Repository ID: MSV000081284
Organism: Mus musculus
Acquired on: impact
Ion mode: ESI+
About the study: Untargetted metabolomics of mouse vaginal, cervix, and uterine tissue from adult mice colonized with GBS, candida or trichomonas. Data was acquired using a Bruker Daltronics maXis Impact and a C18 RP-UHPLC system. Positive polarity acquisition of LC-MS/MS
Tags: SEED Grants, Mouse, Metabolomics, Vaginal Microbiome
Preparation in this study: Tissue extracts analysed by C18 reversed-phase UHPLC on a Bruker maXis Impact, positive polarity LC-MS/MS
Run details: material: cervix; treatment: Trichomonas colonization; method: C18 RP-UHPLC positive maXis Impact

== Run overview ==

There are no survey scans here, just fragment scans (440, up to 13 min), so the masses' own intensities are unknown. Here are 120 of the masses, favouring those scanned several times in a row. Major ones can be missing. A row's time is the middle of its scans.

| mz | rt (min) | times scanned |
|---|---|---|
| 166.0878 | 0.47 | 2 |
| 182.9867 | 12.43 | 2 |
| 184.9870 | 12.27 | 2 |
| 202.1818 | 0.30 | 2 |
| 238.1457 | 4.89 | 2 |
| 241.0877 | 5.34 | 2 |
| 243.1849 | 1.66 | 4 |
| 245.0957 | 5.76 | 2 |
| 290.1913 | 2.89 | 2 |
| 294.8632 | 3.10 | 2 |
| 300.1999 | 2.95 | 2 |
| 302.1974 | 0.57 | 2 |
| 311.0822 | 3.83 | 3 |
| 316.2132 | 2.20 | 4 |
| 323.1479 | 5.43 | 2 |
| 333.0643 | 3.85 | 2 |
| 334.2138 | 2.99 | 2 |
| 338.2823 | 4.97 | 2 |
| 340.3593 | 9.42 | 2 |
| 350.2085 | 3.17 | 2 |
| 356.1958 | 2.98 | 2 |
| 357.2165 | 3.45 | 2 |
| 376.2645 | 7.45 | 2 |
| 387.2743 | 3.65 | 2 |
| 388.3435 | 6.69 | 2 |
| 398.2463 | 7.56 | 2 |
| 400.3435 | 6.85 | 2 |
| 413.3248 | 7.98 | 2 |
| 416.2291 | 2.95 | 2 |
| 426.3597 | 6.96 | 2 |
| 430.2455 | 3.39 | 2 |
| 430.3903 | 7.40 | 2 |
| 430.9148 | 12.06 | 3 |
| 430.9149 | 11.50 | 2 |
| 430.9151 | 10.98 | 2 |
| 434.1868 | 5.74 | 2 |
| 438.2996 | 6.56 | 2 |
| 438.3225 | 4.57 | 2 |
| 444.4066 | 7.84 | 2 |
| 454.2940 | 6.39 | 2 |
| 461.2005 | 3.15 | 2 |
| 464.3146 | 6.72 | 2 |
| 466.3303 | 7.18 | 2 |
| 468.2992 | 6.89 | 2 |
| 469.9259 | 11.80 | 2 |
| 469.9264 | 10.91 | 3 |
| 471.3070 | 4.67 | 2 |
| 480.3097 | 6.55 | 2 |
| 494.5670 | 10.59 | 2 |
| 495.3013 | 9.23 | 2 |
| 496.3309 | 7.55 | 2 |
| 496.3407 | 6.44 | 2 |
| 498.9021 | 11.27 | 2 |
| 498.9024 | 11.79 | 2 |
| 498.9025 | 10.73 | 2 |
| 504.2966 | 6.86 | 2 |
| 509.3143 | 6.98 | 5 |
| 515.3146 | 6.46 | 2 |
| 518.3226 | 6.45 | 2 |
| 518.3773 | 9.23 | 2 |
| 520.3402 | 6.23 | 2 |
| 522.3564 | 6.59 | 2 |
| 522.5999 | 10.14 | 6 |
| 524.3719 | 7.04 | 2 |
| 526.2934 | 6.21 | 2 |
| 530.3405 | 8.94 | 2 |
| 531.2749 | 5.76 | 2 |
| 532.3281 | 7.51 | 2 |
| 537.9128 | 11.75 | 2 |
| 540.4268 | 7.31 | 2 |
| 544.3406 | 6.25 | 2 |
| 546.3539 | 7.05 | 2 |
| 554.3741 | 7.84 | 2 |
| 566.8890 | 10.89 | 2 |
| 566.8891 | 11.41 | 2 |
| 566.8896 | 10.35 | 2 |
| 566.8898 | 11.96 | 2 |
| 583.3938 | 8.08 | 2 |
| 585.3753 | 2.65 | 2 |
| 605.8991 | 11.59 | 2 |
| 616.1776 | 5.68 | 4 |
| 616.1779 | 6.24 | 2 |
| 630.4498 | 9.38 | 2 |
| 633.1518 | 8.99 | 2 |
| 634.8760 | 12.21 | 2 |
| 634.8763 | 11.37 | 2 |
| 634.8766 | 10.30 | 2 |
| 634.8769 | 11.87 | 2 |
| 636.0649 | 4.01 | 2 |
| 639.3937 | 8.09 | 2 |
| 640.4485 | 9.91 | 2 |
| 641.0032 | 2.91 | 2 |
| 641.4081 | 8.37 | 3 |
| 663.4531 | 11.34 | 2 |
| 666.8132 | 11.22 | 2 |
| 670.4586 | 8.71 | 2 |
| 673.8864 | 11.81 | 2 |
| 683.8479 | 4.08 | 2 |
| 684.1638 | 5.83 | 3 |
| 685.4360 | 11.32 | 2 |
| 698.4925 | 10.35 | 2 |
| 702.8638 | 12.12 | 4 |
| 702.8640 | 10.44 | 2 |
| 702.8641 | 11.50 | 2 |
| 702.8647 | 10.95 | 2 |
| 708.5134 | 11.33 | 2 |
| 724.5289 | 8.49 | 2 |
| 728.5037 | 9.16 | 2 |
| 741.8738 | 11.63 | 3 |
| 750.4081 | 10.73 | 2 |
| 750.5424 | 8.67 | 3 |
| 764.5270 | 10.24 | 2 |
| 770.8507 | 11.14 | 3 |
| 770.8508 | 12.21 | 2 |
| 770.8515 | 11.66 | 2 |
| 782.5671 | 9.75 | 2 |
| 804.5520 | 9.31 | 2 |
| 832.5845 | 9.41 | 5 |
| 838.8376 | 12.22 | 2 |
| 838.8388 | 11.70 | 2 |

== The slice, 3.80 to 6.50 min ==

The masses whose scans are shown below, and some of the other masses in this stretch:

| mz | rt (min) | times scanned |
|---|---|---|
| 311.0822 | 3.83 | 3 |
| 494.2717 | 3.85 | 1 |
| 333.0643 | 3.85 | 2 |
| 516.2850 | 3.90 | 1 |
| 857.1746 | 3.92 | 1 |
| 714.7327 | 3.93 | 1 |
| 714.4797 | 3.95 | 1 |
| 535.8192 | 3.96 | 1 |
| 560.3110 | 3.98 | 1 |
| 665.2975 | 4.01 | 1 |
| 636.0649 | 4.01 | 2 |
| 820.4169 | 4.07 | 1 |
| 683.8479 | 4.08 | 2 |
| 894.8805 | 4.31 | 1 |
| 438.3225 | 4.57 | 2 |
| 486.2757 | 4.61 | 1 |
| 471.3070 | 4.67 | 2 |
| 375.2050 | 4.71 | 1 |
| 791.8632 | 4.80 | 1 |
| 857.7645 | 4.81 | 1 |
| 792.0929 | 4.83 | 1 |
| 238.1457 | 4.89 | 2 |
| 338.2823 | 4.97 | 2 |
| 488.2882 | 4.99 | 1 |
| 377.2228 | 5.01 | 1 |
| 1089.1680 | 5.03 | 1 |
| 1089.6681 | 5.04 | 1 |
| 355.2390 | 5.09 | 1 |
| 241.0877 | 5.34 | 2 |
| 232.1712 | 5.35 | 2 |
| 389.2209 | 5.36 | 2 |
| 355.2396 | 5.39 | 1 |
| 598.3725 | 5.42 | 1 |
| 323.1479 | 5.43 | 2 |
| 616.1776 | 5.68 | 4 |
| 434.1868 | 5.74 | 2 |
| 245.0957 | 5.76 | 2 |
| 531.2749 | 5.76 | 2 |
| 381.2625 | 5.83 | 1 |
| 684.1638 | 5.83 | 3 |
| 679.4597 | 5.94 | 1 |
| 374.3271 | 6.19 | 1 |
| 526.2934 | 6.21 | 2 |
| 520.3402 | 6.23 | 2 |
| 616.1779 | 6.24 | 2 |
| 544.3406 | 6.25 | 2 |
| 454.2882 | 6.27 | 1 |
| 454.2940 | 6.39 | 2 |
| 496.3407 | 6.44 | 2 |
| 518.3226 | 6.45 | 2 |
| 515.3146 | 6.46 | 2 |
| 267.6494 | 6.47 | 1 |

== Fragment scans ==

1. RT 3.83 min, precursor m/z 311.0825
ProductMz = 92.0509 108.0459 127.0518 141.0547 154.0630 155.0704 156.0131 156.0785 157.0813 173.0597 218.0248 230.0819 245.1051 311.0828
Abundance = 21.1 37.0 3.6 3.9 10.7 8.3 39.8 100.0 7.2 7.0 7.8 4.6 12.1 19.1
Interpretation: The ion is C12H15N4O4S+.
Peaks:
  311.0828 = C12H15N4O4S+ precursor
  245.1051 = C12H13N4O2+ (H2O2S lost)
  218.0248 = C6H8N3O4S+ (C6H7N lost)
  156.0785 = C6H10N3O2+
  156.0131 = C6H6NO2S+
  154.0630 = C6H8N3O2+
  108.0459 = C6H6NO+
  92.0509 = C6H6N+

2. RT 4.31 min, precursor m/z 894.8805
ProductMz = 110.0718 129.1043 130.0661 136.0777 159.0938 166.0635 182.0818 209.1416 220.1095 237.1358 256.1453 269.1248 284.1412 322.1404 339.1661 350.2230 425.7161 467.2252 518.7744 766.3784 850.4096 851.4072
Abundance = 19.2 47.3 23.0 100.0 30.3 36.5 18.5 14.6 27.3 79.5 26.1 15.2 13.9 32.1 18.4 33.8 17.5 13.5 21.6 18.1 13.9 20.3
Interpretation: Small ions: 136.0777 C8H10NO+, 130.0661 C9H8N+, 129.1043 C6H13N2O+. No confident formula. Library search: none.

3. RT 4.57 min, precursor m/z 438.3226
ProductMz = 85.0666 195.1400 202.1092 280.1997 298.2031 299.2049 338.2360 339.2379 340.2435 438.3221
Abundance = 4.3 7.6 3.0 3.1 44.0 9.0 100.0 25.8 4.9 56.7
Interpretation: Candidate ion formulas, none certain: C25H44NO5+, score 0.82. Assuming C25H44NO5+: fragments: 338.2360 C19H32NO4+, 298.2031 C16H28NO4+, 195.1400 C12H19O2+, 85.0666 C5H9O+. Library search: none.

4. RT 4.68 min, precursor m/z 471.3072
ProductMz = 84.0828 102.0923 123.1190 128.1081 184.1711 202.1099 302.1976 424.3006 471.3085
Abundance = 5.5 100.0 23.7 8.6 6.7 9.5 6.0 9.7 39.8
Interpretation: C24H43N2O7+; most likely C24H42N2O7 as [M+H]+. No structure assigned.
Peaks:
  471.3085 = C24H43N2O7+ precursor
  302.1976 = C15H28NO5+
  202.1099 = C9H16NO4+
  184.1711 = C11H22NO+
  128.1081 = C7H14NO+
  123.1190 = C9H15+
  102.0923 = C5H12NO+
  84.0828 = C5H10N+

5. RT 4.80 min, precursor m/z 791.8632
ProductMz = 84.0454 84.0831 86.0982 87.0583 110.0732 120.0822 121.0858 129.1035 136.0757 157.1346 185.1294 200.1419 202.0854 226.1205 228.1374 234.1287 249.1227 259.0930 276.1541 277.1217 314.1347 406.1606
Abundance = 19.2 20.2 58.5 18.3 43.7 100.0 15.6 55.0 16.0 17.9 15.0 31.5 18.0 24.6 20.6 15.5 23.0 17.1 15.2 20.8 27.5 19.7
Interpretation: Small ions: 120.0822 C8H10N+, 86.0982 C5H12N+, 84.0454 C4H6NO+. No confident formula. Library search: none.

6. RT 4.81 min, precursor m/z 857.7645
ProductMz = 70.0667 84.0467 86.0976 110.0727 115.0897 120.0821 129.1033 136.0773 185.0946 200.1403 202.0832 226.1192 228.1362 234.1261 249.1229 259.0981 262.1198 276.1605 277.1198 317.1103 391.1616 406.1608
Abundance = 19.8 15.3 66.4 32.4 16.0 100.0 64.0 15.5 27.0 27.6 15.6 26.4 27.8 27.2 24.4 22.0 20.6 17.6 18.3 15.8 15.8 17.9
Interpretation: Small ions: 120.0821 C8H10N+, 86.0976 C5H12N+, 70.0667 C4H8N+. No confident formula. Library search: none.

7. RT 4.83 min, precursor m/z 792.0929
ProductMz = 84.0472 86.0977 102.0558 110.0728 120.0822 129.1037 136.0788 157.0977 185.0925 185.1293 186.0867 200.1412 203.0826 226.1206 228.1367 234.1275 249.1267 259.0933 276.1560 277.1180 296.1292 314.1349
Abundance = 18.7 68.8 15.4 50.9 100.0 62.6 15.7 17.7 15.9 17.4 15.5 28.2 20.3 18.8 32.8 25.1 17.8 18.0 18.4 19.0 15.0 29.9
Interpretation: Small ions: 120.0822 C8H10N+, 102.0558 C4H8NO2+, 86.0977 C5H12N+. No confident formula. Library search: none.

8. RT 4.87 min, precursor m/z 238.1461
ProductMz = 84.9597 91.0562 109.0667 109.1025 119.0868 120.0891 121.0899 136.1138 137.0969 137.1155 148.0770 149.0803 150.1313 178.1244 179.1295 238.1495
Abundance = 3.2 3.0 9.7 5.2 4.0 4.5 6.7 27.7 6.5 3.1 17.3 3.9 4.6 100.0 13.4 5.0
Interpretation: C13H20NO3+; most likely C13H19NO3 as [M+H]+. No structure assigned.
Peaks:
  178.1244 = C11H16NO+ (C2H4O2 lost)
  148.0770 = C9H10NO+ (C4H10O2 lost)
  137.0969 = C9H13O+
  136.1138 = C9H14N+
  119.0868 = C9H11+
  109.1025 = C8H13+
  109.0667 = C7H9O+

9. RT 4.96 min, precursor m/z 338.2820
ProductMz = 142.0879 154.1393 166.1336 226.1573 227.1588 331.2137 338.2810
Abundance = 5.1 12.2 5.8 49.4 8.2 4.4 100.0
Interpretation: Candidate ion formulas, none certain: C19H36N3O2+, score 0.10. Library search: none.

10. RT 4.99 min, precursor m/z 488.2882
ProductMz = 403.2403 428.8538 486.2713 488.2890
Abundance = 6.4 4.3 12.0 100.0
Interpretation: Tentative composition C28H39N3NaO3+. A better scan would help confirm this.

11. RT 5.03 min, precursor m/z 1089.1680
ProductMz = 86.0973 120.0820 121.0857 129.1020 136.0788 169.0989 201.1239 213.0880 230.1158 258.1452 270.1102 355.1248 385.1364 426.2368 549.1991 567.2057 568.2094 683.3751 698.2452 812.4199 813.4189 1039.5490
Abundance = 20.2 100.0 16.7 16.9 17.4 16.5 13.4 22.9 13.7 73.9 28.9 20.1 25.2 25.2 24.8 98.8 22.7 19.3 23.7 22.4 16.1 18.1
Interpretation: Small ions: 120.0820 C8H10N+, 86.0973 C5H12N+. No confident formula. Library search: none.

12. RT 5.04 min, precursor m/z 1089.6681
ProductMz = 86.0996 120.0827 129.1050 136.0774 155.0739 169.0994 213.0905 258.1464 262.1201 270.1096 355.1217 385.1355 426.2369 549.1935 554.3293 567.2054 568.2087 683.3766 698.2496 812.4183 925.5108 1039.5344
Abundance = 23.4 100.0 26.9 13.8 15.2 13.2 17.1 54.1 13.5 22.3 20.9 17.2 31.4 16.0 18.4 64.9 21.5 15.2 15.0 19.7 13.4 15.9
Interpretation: Small ions: 120.0827 C8H10N+. No confident formula. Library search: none.

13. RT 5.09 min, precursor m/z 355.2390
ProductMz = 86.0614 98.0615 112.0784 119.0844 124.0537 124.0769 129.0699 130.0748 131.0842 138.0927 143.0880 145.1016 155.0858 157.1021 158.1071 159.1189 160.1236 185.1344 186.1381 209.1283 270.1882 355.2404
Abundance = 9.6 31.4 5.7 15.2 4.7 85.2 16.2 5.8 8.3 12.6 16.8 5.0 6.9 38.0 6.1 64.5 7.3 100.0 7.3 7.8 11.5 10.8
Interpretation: Tentative composition C22H31N2O2+.
Peaks:
  355.2404 = C22H31N2O2+ precursor
  270.1882 = C18H24NO+ (C4H7NO lost)
  185.1344 = C14H17+
  159.1189 = C12H15+
  157.1021 = C12H13+
  155.0858 = C12H11+
  145.1016 = C11H13+
  143.0880 = C11H11+
  138.0927 = C8H12NO+
  129.0699 = C10H9+
  124.0769 = C7H10NO+
  98.0615 = C5H8NO+
  86.0614 = C4H8NO+

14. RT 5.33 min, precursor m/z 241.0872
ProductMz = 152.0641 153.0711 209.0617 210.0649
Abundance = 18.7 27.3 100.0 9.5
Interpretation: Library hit: Methyl 2-benzoylbenzoate; C15H12O3; [M+H]+; COC(=O)c1ccccc1C(=O)c1ccccc1.
Peaks:
  209.0617 = C14H9O2+ (CH4O lost)
  153.0711 = C12H9+ (C3H4O3 lost)

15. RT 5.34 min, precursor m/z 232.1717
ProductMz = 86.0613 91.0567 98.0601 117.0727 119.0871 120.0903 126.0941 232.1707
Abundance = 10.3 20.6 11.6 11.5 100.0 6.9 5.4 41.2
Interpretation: C15H22NO+; most likely C15H21NO as [M+H]+. No structure assigned. Likely class: Benzene and substituted derivatives.
Peaks:
  232.1707 = C15H22NO+ precursor
  119.0871 = C9H11+
  98.0601 = C5H8NO+
  86.0613 = C4H8NO+

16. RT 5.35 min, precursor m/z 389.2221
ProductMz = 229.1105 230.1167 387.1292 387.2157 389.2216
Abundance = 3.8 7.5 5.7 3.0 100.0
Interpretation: Tentative composition C23H30N2NaO2+. A better scan would help confirm this.
Peaks:
  230.1167 = C12H17NNaO2+

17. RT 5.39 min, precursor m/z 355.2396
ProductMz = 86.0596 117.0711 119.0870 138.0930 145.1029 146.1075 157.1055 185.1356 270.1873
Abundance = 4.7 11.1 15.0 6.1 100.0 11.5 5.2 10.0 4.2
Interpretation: The ion is C22H31N2O2+.
Peaks:
  270.1873 = C18H24NO+ (C4H7NO lost)
  185.1356 = C14H17+
  145.1029 = C11H13+
  138.0930 = C8H12NO+
  119.0870 = C9H11+
  117.0711 = C9H9+
  86.0596 = C4H8NO+

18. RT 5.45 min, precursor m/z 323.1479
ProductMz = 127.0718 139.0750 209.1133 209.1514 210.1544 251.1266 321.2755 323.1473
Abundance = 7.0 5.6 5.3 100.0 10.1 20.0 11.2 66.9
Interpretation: Tentative composition C15H24NaO6+. A better scan would help confirm this.
Peaks:
  323.1473 = C15H24NaO6+ precursor
  251.1266 = C12H20NaO4+ (C3H4O2 lost)
  209.1514 = C11H22NaO2+
  139.0750 = C6H12NaO2+

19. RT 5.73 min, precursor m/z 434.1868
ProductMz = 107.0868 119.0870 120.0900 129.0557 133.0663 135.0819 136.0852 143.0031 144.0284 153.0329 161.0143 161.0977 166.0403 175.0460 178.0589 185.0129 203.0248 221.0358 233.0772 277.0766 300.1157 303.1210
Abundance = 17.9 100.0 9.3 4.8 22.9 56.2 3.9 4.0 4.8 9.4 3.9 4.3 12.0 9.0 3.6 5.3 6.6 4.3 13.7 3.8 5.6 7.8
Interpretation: Small ions: 119.0870 C9H11+, 107.0868 C8H11+. No confident formula. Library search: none.

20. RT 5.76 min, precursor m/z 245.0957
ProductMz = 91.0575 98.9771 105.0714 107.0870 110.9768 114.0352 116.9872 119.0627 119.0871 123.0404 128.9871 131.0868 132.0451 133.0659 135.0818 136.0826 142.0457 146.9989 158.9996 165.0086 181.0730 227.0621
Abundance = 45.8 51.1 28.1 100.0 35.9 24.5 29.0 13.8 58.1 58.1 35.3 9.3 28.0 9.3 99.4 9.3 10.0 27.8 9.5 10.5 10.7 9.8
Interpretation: Small ions: 131.0868 C10H11+, 119.0871 C9H11+, 107.0870 C8H11+, 105.0714 C8H9+. No confident formula. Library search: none.

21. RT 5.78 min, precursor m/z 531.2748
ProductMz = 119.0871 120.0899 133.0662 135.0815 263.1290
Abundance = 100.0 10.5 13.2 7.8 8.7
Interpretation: Candidate ion formulas, none certain: C29H40KN4O3+, score 0.68. Top candidate: [M+K]+ of C29H40N4O3. Assuming C29H40KN4O3+: peaks explained: 263.1290 C11H20KN4O+, 135.0815 C9H11O+, 133.0662 C9H9O+, 119.0871 C9H11+. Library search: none.

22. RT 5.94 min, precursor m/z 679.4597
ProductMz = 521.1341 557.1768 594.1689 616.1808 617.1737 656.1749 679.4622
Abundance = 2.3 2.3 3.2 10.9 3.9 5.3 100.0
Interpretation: Tentative composition C33H68NaO12+. This ion alone may not settle the call.

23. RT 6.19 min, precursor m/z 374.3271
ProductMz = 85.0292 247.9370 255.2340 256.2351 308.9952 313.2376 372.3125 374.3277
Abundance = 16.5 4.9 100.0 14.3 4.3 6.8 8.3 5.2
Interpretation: Tentative composition C21H44NO4+.
Possible structures for C21H44NO4 [M]+ (probability):
  bis(2-hydroxyethyl)-methyl-(2-tetradecanoyloxyethyl)azanium, CCCCCCCCCCCCCC(=O)OCC[N+](C)(CCO)CCO (0.10)
  not listed (0.90)
Peaks:
  374.3277 = C21H44NO4+ precursor
  255.2340 = C16H31O2+
  85.0292 = C4H5O2+

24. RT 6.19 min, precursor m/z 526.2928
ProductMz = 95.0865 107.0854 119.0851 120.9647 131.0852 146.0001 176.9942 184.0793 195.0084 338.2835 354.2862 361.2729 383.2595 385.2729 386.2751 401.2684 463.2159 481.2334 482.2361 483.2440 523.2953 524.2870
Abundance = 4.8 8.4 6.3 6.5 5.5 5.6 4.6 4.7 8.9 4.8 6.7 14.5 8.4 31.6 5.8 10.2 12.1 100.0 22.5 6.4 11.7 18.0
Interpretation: Tentative composition C27H45NO7P+. A better scan would help confirm this.

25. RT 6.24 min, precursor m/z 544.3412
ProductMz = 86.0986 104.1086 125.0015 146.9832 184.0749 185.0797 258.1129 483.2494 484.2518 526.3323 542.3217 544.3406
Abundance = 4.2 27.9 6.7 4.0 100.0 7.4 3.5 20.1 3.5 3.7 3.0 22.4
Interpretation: Likely the lipid LPC 20:4 (C28H50NO7P, [M+H]+).
Peaks:
  544.3406 = C28H51NO7P+ precursor
  184.0749 = C5H15NO4P+
  125.0015 = C2H6O4P+
  104.1086 = C5H14NO+

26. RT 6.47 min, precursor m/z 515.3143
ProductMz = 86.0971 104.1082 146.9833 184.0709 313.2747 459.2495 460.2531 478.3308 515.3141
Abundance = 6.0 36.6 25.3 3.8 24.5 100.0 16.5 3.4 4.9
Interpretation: Small ions: 104.1082 C5H14NO+, 86.0971 C5H12N+. No confident formula. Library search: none.

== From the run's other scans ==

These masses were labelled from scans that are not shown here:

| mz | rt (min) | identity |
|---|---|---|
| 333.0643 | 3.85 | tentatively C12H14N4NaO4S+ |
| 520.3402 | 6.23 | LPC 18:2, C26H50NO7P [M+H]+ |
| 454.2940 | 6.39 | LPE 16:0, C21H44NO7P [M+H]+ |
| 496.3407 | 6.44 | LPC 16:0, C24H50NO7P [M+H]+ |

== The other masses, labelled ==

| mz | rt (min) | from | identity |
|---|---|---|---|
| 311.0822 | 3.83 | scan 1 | C12H15N4O4S+ |
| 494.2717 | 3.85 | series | likely an ethoxylated polymer, in a series 44.026 Da apart in neutral mass |
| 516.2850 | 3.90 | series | likely an ethoxylated polymer, in a series 44.026 Da apart in neutral mass |
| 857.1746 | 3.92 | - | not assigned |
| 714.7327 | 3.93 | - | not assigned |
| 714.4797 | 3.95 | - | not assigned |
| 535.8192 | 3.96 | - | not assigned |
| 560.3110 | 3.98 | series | likely an ethoxylated polymer, in a series 44.026 Da apart in neutral mass |
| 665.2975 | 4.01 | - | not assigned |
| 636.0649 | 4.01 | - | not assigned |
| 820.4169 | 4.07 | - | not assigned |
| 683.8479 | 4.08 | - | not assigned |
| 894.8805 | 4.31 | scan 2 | not assigned |
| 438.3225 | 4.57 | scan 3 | not assigned |
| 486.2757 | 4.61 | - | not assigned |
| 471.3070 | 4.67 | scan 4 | probably C24H42N2O7 [M+H]+ |
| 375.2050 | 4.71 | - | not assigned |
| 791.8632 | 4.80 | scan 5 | not assigned |
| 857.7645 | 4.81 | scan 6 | not assigned |
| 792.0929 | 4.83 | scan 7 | not assigned |
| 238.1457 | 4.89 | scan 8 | probably C13H19NO3 [M+H]+ |
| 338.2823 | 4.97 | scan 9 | not assigned |
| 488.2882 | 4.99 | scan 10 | tentatively C28H39N3NaO3+ |
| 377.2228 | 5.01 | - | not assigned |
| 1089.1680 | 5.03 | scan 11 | not assigned |
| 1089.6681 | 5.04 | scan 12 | not assigned |
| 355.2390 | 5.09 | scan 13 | tentatively C22H31N2O2+ |
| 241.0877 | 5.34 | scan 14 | putatively Methyl 2-benzoylbenzoate, C15H12O3 [M+H]+, usually a lab contaminant |
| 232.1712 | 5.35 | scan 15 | probably C15H21NO [M+H]+ |
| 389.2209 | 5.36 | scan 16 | tentatively C23H30N2NaO2+ |
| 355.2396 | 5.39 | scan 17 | C22H31N2O2+ |
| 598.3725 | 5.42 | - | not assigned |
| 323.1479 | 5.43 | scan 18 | tentatively C15H24NaO6+ |
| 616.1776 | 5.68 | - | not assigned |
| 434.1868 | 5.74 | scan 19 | not assigned |
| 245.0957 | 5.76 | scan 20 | not assigned |
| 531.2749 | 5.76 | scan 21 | not assigned |
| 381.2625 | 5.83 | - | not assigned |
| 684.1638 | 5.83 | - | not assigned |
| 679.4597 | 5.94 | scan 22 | tentatively C33H68NaO12+ |
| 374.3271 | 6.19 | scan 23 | tentatively C21H44NO4+ |
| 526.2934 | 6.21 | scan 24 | tentatively C27H45NO7P+ |
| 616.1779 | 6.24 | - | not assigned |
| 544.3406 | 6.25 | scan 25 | likely LPC 20:4, C28H50NO7P [M+H]+ |
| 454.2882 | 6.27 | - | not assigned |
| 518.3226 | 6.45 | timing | probably [M+Na]+ of the molecule that gives 496.3407 (LPC 16:0) |
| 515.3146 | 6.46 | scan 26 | not assigned |
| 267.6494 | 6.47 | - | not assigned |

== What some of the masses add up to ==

- At 6.44 min, 2 masses probably come from one molecule, LPC 16:0 (C24H50NO7P): 496.3407 [M+H]+ and 518.3226 [M+Na]+.